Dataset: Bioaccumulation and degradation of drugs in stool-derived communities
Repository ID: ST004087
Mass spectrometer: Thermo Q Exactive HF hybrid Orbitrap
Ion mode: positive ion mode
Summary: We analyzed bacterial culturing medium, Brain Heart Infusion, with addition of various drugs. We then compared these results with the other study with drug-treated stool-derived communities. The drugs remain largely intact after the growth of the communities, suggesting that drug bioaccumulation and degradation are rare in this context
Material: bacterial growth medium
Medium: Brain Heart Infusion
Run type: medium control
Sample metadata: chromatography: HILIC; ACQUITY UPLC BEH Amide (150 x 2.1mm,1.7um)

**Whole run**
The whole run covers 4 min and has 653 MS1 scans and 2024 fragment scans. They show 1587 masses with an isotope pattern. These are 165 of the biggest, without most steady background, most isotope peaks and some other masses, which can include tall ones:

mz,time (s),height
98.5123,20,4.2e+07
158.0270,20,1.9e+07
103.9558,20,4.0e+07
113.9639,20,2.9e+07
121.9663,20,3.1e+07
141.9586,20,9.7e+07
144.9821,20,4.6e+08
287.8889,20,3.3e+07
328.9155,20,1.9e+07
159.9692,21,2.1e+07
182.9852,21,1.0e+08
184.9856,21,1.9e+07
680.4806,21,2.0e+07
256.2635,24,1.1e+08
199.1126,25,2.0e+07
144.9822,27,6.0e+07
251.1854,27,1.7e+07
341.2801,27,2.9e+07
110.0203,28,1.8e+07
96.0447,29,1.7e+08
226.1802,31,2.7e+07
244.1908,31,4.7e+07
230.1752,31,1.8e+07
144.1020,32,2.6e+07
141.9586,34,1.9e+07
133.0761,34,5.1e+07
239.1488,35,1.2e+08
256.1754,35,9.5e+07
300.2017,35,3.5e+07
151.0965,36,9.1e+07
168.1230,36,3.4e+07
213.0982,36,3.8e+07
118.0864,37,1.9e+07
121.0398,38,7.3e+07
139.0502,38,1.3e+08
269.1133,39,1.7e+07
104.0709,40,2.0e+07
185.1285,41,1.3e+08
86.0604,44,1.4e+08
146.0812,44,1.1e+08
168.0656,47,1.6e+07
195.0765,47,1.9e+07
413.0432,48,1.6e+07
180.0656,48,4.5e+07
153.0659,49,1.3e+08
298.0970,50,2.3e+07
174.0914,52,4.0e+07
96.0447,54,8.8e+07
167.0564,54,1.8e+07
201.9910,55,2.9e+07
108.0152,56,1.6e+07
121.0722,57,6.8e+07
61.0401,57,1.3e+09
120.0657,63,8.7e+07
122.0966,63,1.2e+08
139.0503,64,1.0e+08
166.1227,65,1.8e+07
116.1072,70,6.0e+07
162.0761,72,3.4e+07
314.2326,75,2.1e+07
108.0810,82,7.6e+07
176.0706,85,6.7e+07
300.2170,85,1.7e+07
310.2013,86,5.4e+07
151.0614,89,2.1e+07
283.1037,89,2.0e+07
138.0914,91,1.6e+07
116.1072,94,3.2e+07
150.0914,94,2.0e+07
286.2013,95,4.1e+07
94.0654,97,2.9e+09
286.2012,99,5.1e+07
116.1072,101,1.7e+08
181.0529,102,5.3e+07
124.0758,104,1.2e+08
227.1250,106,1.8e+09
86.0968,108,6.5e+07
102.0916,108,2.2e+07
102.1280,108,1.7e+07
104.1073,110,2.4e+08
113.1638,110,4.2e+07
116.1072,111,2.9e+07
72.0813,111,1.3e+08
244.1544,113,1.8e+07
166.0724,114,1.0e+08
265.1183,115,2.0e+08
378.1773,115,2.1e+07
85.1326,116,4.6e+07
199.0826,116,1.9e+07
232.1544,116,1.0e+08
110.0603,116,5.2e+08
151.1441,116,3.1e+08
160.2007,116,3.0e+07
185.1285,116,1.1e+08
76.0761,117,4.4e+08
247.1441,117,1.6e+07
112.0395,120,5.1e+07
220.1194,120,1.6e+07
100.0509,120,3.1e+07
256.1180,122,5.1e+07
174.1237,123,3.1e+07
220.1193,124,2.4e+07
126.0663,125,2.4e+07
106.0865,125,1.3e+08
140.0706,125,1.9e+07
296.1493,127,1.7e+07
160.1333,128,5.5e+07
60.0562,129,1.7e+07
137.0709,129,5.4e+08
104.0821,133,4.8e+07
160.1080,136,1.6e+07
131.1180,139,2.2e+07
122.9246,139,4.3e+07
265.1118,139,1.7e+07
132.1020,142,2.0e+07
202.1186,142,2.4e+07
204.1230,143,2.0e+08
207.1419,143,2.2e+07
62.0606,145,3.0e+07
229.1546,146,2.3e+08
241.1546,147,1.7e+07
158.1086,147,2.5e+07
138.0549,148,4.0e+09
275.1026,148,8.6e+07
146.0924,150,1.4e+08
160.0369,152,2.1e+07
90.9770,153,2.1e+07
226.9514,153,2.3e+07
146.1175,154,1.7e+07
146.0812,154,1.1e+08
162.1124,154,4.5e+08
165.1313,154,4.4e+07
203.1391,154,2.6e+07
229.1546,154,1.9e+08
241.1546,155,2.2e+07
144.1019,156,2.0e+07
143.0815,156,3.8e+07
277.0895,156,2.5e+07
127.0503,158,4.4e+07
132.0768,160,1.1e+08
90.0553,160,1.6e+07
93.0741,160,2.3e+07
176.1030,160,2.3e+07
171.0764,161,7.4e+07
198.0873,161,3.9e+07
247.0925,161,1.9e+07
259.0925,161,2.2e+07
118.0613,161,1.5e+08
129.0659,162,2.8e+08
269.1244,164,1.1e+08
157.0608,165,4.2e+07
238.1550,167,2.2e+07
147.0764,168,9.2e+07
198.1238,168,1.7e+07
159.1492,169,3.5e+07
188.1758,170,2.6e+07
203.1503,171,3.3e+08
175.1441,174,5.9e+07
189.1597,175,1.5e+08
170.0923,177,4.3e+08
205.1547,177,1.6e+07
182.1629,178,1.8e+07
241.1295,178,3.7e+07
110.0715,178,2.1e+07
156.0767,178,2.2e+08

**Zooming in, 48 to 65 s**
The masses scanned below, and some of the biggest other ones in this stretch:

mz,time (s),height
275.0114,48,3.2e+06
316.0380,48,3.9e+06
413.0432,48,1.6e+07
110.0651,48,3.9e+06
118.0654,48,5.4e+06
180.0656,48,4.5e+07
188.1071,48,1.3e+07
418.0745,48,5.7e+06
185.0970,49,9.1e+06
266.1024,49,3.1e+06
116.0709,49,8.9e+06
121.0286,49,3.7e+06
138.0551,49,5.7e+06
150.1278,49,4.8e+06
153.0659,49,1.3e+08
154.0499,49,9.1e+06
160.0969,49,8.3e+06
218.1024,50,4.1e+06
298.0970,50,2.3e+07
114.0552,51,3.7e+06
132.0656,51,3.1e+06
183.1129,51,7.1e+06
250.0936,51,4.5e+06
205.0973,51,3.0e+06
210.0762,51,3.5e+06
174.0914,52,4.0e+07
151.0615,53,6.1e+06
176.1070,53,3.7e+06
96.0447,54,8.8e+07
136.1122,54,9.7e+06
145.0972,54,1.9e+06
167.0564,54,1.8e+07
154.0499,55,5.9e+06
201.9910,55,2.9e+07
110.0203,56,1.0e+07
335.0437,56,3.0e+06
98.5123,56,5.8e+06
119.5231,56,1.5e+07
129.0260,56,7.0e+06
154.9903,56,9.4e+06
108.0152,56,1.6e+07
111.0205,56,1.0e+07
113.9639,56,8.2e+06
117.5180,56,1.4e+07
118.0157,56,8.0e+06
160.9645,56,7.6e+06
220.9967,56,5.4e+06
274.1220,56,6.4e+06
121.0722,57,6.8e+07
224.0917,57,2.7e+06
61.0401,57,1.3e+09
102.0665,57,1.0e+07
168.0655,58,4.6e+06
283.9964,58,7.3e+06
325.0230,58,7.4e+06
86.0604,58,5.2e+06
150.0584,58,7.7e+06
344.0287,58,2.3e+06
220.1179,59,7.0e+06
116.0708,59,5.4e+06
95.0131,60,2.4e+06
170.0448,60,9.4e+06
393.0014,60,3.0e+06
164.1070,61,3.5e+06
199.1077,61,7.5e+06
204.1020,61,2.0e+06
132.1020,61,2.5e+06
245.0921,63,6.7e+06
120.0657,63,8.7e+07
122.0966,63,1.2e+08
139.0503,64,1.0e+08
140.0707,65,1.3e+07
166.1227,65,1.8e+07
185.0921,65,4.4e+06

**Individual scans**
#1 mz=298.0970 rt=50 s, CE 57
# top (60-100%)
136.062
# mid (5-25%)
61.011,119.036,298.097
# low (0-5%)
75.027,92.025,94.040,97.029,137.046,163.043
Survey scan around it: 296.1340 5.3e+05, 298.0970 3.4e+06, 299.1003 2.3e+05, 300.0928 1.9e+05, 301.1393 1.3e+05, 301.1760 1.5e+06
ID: Fragments: 137.046 C5H5N4O+, 136.062 C5H6N5+, 119.036 C5H3N4+, 94.040 C4H4N3+, 75.027 C3H7S+, 61.011 C2H5S+. Putatively 5'-methylthioadenosine (C11H15N5O3S, [M+H]+): CSCC1OC(n2cnc3c(N)ncnc32)C(O)C1O

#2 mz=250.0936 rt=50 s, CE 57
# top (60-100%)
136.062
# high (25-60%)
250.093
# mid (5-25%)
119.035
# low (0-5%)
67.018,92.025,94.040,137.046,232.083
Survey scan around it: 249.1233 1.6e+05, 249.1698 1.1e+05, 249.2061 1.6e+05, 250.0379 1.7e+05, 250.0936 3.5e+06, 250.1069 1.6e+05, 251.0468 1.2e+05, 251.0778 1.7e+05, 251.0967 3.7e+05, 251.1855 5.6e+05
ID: Peaks explained: 137.046 C5H5N4O+, 136.062 C5H6N5+, 119.035 C5H3N4+. C10H12N5O3+; most likely C10H11N5O3 as [M+H]+. No structure assigned.
Chance of each structure for C10H11N5O3 [M+H]+: 10% Nc1ncnc2c1ncn2C1OC(CO)C=C1O; 6% Nc1ncnc2c1ncn2C1C=C(O)C(CO)O1 (in silico); 3% Nc1ncnc2c1ncn2C1OC(CO)C2OC21; 81% not listed

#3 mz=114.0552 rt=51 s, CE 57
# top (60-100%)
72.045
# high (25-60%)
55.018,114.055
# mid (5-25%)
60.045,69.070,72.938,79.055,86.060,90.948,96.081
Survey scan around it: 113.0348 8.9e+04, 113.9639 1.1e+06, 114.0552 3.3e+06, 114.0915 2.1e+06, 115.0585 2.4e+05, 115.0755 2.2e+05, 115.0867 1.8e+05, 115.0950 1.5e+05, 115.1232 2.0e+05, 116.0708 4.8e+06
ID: Peaks explained: 86.060 C4H8NO+, 72.045 C3H6NO+, 60.045 C2H6NO+, 55.018 C3H3O+. The ion is C5H8NO2+.
Chance of each structure: 6% N-formyl-N-methylprop-2-enamide, C=CC(=O)N(C)C=O as [M+H]+; 5% N-Acetyl-beta-alanine, CC(=O)NCCC(=O)O as [M+H-H2O]+; 3% N-ethenyl-N-formylacetamide, C=CN(C=O)C(C)=O as [M+H]+; 3% Glutarimide, O=C1CCCC(=O)N1 as [M+H]+; 83% not listed

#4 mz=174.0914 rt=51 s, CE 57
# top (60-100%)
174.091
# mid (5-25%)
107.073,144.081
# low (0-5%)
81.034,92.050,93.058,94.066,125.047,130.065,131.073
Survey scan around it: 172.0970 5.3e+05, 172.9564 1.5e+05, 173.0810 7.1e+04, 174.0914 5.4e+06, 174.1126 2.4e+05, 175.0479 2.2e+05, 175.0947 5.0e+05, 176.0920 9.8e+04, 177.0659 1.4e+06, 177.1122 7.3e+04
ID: The ion is C11H12NO+.
Chance of each structure: 6% C[n+]1cccc(Cc2ccco2)c1 as [M]+ (in silico); 4% 5-(furan-2-ylmethyl)-2-methylpyridine, Cc1ccc(Cc2ccco2)cn1 as [M+H]+; 90% not listed

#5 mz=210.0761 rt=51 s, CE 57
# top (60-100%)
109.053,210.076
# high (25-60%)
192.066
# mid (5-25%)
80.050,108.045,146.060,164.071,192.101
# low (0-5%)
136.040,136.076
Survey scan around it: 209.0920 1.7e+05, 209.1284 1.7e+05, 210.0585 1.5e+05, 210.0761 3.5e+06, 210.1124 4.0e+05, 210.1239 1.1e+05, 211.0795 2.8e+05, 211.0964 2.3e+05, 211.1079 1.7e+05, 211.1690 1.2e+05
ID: Fragment formulas: 192.066 C10H10NO3+, 164.071 C9H10NO2+, 108.045 C6H6NO+, 80.050 C5H6N+. The ion is C10H12NO4+.

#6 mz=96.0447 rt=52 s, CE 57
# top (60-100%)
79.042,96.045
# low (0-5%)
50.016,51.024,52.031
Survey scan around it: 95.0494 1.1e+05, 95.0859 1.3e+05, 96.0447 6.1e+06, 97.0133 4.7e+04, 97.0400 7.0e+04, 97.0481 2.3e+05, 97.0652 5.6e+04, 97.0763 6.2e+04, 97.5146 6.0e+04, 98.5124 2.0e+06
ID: C5H6NO+; most likely C5H5NO as [M+H]+. No structure assigned.
Chance of each structure for C5H5NO [M+H]+: 44% Pyridine-N-oxide, [O-][n+]1ccccc1; 10% N-cyclopent-2-yn-1-ylidenehydroxylamine, ON=C1C#CCC1; 46% not listed

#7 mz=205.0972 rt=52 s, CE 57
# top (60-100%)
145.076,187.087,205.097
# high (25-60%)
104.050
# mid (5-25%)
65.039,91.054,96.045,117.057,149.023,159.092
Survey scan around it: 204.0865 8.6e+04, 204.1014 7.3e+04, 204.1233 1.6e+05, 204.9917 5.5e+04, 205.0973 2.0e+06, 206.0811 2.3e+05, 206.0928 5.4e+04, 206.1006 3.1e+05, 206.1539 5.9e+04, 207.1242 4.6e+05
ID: Peaks explained: 187.087 C11H11N2O+, 145.076 C9H9N2+, 104.050 C7H6N+. C11H13N2O2+; most likely C11H12N2O2 as [M+H]+. No structure assigned.
Chance of each structure for C11H12N2O2 [M+H]+: 37% 3-(3-methylimidazo[1,5-a]pyridin-1-yl)propanoic acid, Cc1nc(CCC(=O)O)c2ccccn12; 63% not listed

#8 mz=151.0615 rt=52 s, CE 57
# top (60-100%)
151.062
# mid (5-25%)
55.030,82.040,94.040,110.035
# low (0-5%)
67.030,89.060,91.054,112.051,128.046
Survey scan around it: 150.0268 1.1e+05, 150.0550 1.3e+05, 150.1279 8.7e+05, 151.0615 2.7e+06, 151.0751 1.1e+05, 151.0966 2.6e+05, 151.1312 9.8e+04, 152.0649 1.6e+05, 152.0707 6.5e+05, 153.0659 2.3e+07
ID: Fragment formulas: 110.035 C4H4N3O+, 94.040 C4H4N3+. The ion is C6H7N4O+.

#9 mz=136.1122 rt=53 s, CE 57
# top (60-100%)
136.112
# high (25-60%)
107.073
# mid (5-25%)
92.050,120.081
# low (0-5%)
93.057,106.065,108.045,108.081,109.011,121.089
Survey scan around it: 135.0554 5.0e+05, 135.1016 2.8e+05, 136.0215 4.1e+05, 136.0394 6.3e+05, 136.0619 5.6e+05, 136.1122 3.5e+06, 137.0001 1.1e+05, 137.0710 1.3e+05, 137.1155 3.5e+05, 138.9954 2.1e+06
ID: Assigned product ions: 120.081 C8H10N+, 106.065 C7H8N+, 92.050 C6H6N+. The ion is C9H14N+.

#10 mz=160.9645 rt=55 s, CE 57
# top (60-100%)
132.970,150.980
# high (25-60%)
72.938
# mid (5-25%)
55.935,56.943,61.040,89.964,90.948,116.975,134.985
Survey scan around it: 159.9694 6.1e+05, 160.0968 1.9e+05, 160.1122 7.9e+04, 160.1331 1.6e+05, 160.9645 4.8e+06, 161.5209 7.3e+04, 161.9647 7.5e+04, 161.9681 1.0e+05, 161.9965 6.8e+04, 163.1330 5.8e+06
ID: Reads as inorganic or metal-containing ion.

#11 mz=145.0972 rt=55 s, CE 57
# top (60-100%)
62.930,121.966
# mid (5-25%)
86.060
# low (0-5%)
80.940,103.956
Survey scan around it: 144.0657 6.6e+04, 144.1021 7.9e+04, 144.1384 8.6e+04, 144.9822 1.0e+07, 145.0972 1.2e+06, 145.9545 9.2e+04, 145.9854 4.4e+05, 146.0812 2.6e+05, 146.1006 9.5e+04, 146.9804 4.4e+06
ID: Ion formula probably C6H13N2O2+. Some main peaks are unassigned, so the spectrum may be mixed. The spectrum may be mixed.

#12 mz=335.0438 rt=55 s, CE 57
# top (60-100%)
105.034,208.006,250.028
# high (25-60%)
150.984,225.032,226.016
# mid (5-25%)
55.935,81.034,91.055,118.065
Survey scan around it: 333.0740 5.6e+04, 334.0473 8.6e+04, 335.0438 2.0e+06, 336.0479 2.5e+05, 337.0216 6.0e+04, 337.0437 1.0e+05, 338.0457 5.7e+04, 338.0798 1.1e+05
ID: By mass alone: 118.065 C8H8N+, 81.034 C5H5O+. No confident formula. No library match.

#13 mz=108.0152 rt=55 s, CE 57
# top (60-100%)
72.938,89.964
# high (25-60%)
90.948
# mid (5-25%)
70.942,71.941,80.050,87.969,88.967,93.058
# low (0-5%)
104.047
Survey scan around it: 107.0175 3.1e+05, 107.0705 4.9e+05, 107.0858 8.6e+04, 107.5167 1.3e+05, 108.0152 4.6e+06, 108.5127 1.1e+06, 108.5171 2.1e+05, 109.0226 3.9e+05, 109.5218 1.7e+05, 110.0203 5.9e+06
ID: Reads as inorganic or metal-containing ion.

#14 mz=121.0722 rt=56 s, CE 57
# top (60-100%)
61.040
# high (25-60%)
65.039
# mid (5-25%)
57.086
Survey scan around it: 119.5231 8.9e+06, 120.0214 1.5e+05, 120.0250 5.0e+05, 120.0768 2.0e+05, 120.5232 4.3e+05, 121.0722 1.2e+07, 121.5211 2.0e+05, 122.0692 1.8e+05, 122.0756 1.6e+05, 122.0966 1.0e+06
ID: Ion formula probably C2H9N4O2+.

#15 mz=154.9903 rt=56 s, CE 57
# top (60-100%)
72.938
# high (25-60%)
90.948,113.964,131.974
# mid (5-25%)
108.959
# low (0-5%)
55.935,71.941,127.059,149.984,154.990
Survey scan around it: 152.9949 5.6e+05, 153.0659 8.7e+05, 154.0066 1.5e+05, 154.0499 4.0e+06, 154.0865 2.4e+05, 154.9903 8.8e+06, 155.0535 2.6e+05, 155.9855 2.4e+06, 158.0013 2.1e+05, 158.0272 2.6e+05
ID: Reads as inorganic or metal-containing ion.

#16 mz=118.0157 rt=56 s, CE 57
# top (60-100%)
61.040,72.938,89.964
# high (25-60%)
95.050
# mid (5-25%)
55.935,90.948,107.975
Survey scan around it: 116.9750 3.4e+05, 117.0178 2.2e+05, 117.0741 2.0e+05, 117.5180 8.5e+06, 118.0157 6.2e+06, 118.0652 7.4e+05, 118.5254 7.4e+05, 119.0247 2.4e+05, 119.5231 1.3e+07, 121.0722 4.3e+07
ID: Reads as inorganic or metal-containing ion. The spectrum may be mixed.

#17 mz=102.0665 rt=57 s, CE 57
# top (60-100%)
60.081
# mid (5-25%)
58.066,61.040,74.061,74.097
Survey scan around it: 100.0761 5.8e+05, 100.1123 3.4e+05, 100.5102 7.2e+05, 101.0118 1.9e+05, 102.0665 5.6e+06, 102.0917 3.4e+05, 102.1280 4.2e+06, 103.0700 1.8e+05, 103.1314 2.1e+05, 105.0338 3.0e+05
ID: C3H8N3O+; most likely C3H7N3O as [M+H]+. No structure assigned.

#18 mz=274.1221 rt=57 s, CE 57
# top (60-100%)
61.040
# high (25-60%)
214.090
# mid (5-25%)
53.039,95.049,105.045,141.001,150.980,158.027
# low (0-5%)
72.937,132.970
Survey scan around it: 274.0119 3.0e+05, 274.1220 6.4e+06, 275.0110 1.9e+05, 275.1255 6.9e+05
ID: Assigned ions: 214.090 C10H16NO2S+, 158.027 C6H8NO2S+, 95.049 C6H7O+. Ion C11H20N3O3S+; neutral C11H19N3O3S, RDBE 4; structure open.

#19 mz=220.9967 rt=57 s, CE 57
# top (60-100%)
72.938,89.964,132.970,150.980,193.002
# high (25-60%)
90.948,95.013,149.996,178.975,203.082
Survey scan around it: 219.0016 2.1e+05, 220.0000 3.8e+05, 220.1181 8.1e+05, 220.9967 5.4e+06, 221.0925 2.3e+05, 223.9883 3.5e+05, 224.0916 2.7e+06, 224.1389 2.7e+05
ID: Reads as inorganic or metal-containing ion.

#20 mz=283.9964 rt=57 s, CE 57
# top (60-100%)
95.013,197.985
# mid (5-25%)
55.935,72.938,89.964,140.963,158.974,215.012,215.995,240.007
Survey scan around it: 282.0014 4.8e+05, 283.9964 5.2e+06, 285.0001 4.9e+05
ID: Reads as inorganic or metal-containing ion.

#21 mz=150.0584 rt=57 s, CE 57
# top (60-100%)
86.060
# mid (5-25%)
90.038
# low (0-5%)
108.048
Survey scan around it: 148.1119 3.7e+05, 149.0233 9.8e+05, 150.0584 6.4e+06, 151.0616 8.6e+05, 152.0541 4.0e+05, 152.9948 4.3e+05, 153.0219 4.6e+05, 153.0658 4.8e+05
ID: Fragment formulas: 90.038 C3H8NS+, 86.060 C4H8NO+. C5H12NO2S+; most likely C5H11NO2S as [M+H]+. No structure assigned.

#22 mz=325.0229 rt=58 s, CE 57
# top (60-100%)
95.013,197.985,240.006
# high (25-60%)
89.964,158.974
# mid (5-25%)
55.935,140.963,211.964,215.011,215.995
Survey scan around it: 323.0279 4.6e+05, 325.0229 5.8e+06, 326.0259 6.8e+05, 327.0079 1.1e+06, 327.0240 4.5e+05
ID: Reads as iron adduct ion (FeC10H13N4O5+).

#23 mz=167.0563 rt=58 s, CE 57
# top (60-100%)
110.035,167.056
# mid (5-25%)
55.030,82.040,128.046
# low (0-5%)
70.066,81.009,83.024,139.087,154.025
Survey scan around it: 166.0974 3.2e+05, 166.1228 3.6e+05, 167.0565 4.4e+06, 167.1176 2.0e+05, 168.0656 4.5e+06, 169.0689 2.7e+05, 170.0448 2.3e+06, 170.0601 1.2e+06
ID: [M+H]+ of C6H6N4O2; best candidate, uncertain: 1-Methylxanthine, Cn1c(=O)[nH]c2nc[nH]c2c1=O. Likely class: Imidazopyrimidines.
Chance of each structure for C6H6N4O2 [M+H]+: 67% 1-Methylxanthine, Cn1c(=O)[nH]c2nc[nH]c2c1=O; 33% not listed

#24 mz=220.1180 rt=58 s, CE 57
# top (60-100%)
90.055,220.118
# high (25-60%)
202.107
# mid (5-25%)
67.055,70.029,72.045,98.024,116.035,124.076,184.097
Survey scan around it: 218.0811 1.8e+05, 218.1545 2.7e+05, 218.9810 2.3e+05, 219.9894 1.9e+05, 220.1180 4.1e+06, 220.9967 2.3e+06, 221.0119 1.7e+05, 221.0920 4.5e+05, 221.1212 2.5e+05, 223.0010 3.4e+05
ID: The precursor loses H2O (water) to 202.107, H4O2 (two waters) to 184.097. [M+H]+, C9H17NO5, CC(C)(CO)C(O)C(=O)NCCC(=O)O, pantothenic acid [level 2]

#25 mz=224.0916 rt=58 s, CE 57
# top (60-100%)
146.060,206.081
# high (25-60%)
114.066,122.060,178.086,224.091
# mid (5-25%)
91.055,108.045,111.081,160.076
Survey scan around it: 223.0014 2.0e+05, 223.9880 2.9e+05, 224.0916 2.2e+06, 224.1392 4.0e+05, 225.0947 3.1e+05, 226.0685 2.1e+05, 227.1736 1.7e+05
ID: Losses from the precursor: H2O to 206.081, CH2O2 to 178.086, CH2O2 + H2O to 160.076. Fragment formulas: 206.081 C11H12NO3+, 146.060 C9H8NO+, 122.060 C7H8NO+. C11H14NO4+; most likely C11H13NO4 as [M+H]+. No structure assigned.

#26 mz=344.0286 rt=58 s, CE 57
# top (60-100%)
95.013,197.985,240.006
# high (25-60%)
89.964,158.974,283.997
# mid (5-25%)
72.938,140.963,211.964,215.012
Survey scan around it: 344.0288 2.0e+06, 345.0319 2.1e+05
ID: By mass alone: 95.013 C5H3O2+. No confident formula. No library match.

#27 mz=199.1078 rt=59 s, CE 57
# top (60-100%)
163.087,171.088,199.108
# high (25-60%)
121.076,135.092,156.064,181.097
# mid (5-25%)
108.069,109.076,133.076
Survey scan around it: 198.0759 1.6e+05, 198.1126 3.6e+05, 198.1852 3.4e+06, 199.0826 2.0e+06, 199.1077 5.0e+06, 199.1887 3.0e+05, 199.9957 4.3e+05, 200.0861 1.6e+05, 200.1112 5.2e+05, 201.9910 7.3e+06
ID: Losses from the precursor: H2O to 181.097, 2 H2O to 163.087, CH2O2 + H2O to 135.092. Assigned product ions: 181.097 C9H13N2O2+, 163.087 C9H11N2O+, 121.076 C7H9N2+. C9H15N2O3+; most likely C9H14N2O3 as [M+H]+. No structure assigned.
Chance of each structure for C9H14N2O3 [M+H]+: 26% 2-Methyl-3-(2',3',4'-trihydroxybutyl)pyrazine, Cc1nccnc1CC(O)C(O)CO; 13% 4-(6-methylpyrazin-2-yl)butane-1,2,3-triol, Cc1cncc(CC(O)C(O)CO)n1; 61% not listed

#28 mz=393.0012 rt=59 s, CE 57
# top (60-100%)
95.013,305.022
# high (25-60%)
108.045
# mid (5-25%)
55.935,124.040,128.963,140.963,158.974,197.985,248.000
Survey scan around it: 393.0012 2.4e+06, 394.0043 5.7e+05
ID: By mass alone: 124.040 C6H6NO2+, 108.045 C6H6NO+, 95.013 C5H3O2+. No confident formula. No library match.

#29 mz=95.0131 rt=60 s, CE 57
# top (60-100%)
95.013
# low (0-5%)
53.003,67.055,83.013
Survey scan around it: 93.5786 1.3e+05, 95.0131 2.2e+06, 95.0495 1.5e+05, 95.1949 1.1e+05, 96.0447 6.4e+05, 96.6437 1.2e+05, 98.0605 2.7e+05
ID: The ion is C5H3O2+. May be an in-source fragment.

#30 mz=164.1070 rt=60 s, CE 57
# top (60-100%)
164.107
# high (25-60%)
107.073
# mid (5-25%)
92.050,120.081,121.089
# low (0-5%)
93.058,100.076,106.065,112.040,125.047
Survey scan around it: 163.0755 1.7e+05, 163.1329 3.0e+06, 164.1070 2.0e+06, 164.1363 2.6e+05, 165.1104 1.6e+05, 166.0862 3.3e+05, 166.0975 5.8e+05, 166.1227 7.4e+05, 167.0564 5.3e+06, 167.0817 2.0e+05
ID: Assigned product ions: 120.081 C8H10N+, 106.065 C7H8N+, 100.076 C5H10NO+, 92.050 C6H6N+. C10H14NO+; most likely C10H13NO as [M+H]+. No structure assigned.
Chance of each structure for C10H13NO [M+H]+: 12% 1-(5-ethyl-2-pyridinyl)propan-2-one, CCc1ccc(CC(C)=O)nc1; 88% not listed

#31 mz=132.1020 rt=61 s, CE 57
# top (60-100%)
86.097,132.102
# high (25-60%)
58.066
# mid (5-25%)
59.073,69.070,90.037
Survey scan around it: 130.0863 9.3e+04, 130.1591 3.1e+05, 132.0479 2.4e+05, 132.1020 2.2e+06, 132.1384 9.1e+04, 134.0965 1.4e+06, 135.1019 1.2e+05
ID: Fragments: 86.097 C5H12N+, 69.070 C5H9+, 58.066 C3H8N+. The ion is C6H14NO2+. May be an in-source fragment.

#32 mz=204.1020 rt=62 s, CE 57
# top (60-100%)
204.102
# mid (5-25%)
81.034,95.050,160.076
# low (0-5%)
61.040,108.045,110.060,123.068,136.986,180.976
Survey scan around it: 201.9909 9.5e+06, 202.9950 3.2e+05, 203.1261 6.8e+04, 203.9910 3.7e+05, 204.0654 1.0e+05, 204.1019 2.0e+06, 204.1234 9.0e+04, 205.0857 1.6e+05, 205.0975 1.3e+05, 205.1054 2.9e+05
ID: Peaks explained: 160.076 C10H10NO+, 108.045 C6H6NO+, 95.050 C6H7O+, 81.034 C5H5O+. The ion is C12H14NO2+.

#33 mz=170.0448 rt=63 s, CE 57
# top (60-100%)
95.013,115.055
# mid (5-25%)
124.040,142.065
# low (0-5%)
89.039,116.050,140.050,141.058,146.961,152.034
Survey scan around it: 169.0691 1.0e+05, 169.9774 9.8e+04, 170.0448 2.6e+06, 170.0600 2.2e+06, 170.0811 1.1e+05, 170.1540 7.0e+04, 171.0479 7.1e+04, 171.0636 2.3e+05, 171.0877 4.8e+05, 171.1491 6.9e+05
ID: Losses from the precursor: CH2O2 to 124.040, C2H5NO2 to 95.013. Fragment formulas: 124.040 C6H6NO2+, 95.013 C5H3O2+. [M+H]+ of C7H7NO4, probably N-(2-furoyl)glycine, O=C(O)CNC(=O)c1ccco1.

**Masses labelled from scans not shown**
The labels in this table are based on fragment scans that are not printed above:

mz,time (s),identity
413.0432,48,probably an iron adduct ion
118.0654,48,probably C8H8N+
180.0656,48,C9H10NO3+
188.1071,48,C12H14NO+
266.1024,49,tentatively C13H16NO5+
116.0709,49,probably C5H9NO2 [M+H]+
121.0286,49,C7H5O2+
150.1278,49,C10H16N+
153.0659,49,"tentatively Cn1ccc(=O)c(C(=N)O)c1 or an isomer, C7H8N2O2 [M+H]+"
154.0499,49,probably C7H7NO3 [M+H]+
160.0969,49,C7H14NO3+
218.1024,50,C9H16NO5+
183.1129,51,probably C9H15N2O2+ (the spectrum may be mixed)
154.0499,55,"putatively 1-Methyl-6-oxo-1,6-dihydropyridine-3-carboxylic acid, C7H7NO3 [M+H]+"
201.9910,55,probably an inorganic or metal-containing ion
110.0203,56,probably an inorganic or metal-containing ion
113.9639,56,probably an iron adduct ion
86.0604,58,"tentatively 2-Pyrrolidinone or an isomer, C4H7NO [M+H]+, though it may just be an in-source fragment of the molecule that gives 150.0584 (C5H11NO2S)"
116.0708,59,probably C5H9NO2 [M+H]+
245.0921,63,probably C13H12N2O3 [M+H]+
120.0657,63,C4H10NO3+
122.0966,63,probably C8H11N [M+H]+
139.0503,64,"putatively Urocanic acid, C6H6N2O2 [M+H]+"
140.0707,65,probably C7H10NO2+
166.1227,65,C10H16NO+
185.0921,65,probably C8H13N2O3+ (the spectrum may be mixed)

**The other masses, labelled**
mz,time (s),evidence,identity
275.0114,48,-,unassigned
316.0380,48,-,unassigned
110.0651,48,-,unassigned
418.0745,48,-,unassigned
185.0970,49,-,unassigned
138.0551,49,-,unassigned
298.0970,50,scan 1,"putatively 5'-methylthioadenosine, C11H15N5O3S [M+H]+"
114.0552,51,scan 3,C5H8NO2+
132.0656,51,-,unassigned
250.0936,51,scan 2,probably C10H11N5O3 [M+H]+
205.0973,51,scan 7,probably C11H12N2O2 [M+H]+
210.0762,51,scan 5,C10H12NO4+
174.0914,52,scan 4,C11H12NO+
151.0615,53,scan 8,C6H7N4O+
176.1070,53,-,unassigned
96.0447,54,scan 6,probably C5H5NO [M+H]+
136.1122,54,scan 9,C9H14N+
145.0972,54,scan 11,tentatively C6H13N2O2+ (the spectrum may be mixed)
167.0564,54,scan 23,"tentatively 1-Methylxanthine, C6H6N4O2 [M+H]+"
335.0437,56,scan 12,unassigned
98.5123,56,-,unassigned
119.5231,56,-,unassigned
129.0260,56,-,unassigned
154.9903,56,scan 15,probably an inorganic or metal-containing ion
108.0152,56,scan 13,probably an inorganic or metal-containing ion
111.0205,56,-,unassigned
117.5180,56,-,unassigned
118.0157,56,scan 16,probably an inorganic or metal-containing ion
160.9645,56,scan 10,probably an inorganic or metal-containing ion
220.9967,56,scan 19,probably an inorganic or metal-containing ion
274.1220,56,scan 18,C11H20N3O3S+
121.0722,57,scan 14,tentatively C2H9N4O2+
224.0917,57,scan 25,probably C11H13NO4 [M+H]+
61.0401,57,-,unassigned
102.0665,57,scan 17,probably C3H7N3O [M+H]+
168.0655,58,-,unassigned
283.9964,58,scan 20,probably an inorganic or metal-containing ion
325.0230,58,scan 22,probably an iron adduct ion
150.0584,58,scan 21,probably C5H11NO2S [M+H]+
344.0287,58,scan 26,unassigned
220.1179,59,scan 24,"putatively pantothenic acid, C9H17NO5 [M+H]+"
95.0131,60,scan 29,probably C5H3O2+
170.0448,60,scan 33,"likely N-(2-furoyl)glycine, C7H7NO4 [M+H]+"
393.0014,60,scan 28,unassigned
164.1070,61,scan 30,probably C10H13NO [M+H]+
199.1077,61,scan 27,probably C9H14N2O3 [M+H]+
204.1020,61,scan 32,C12H14NO2+
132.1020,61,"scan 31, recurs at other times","C6H14NO2+ (perhaps background, or a peak's tail)"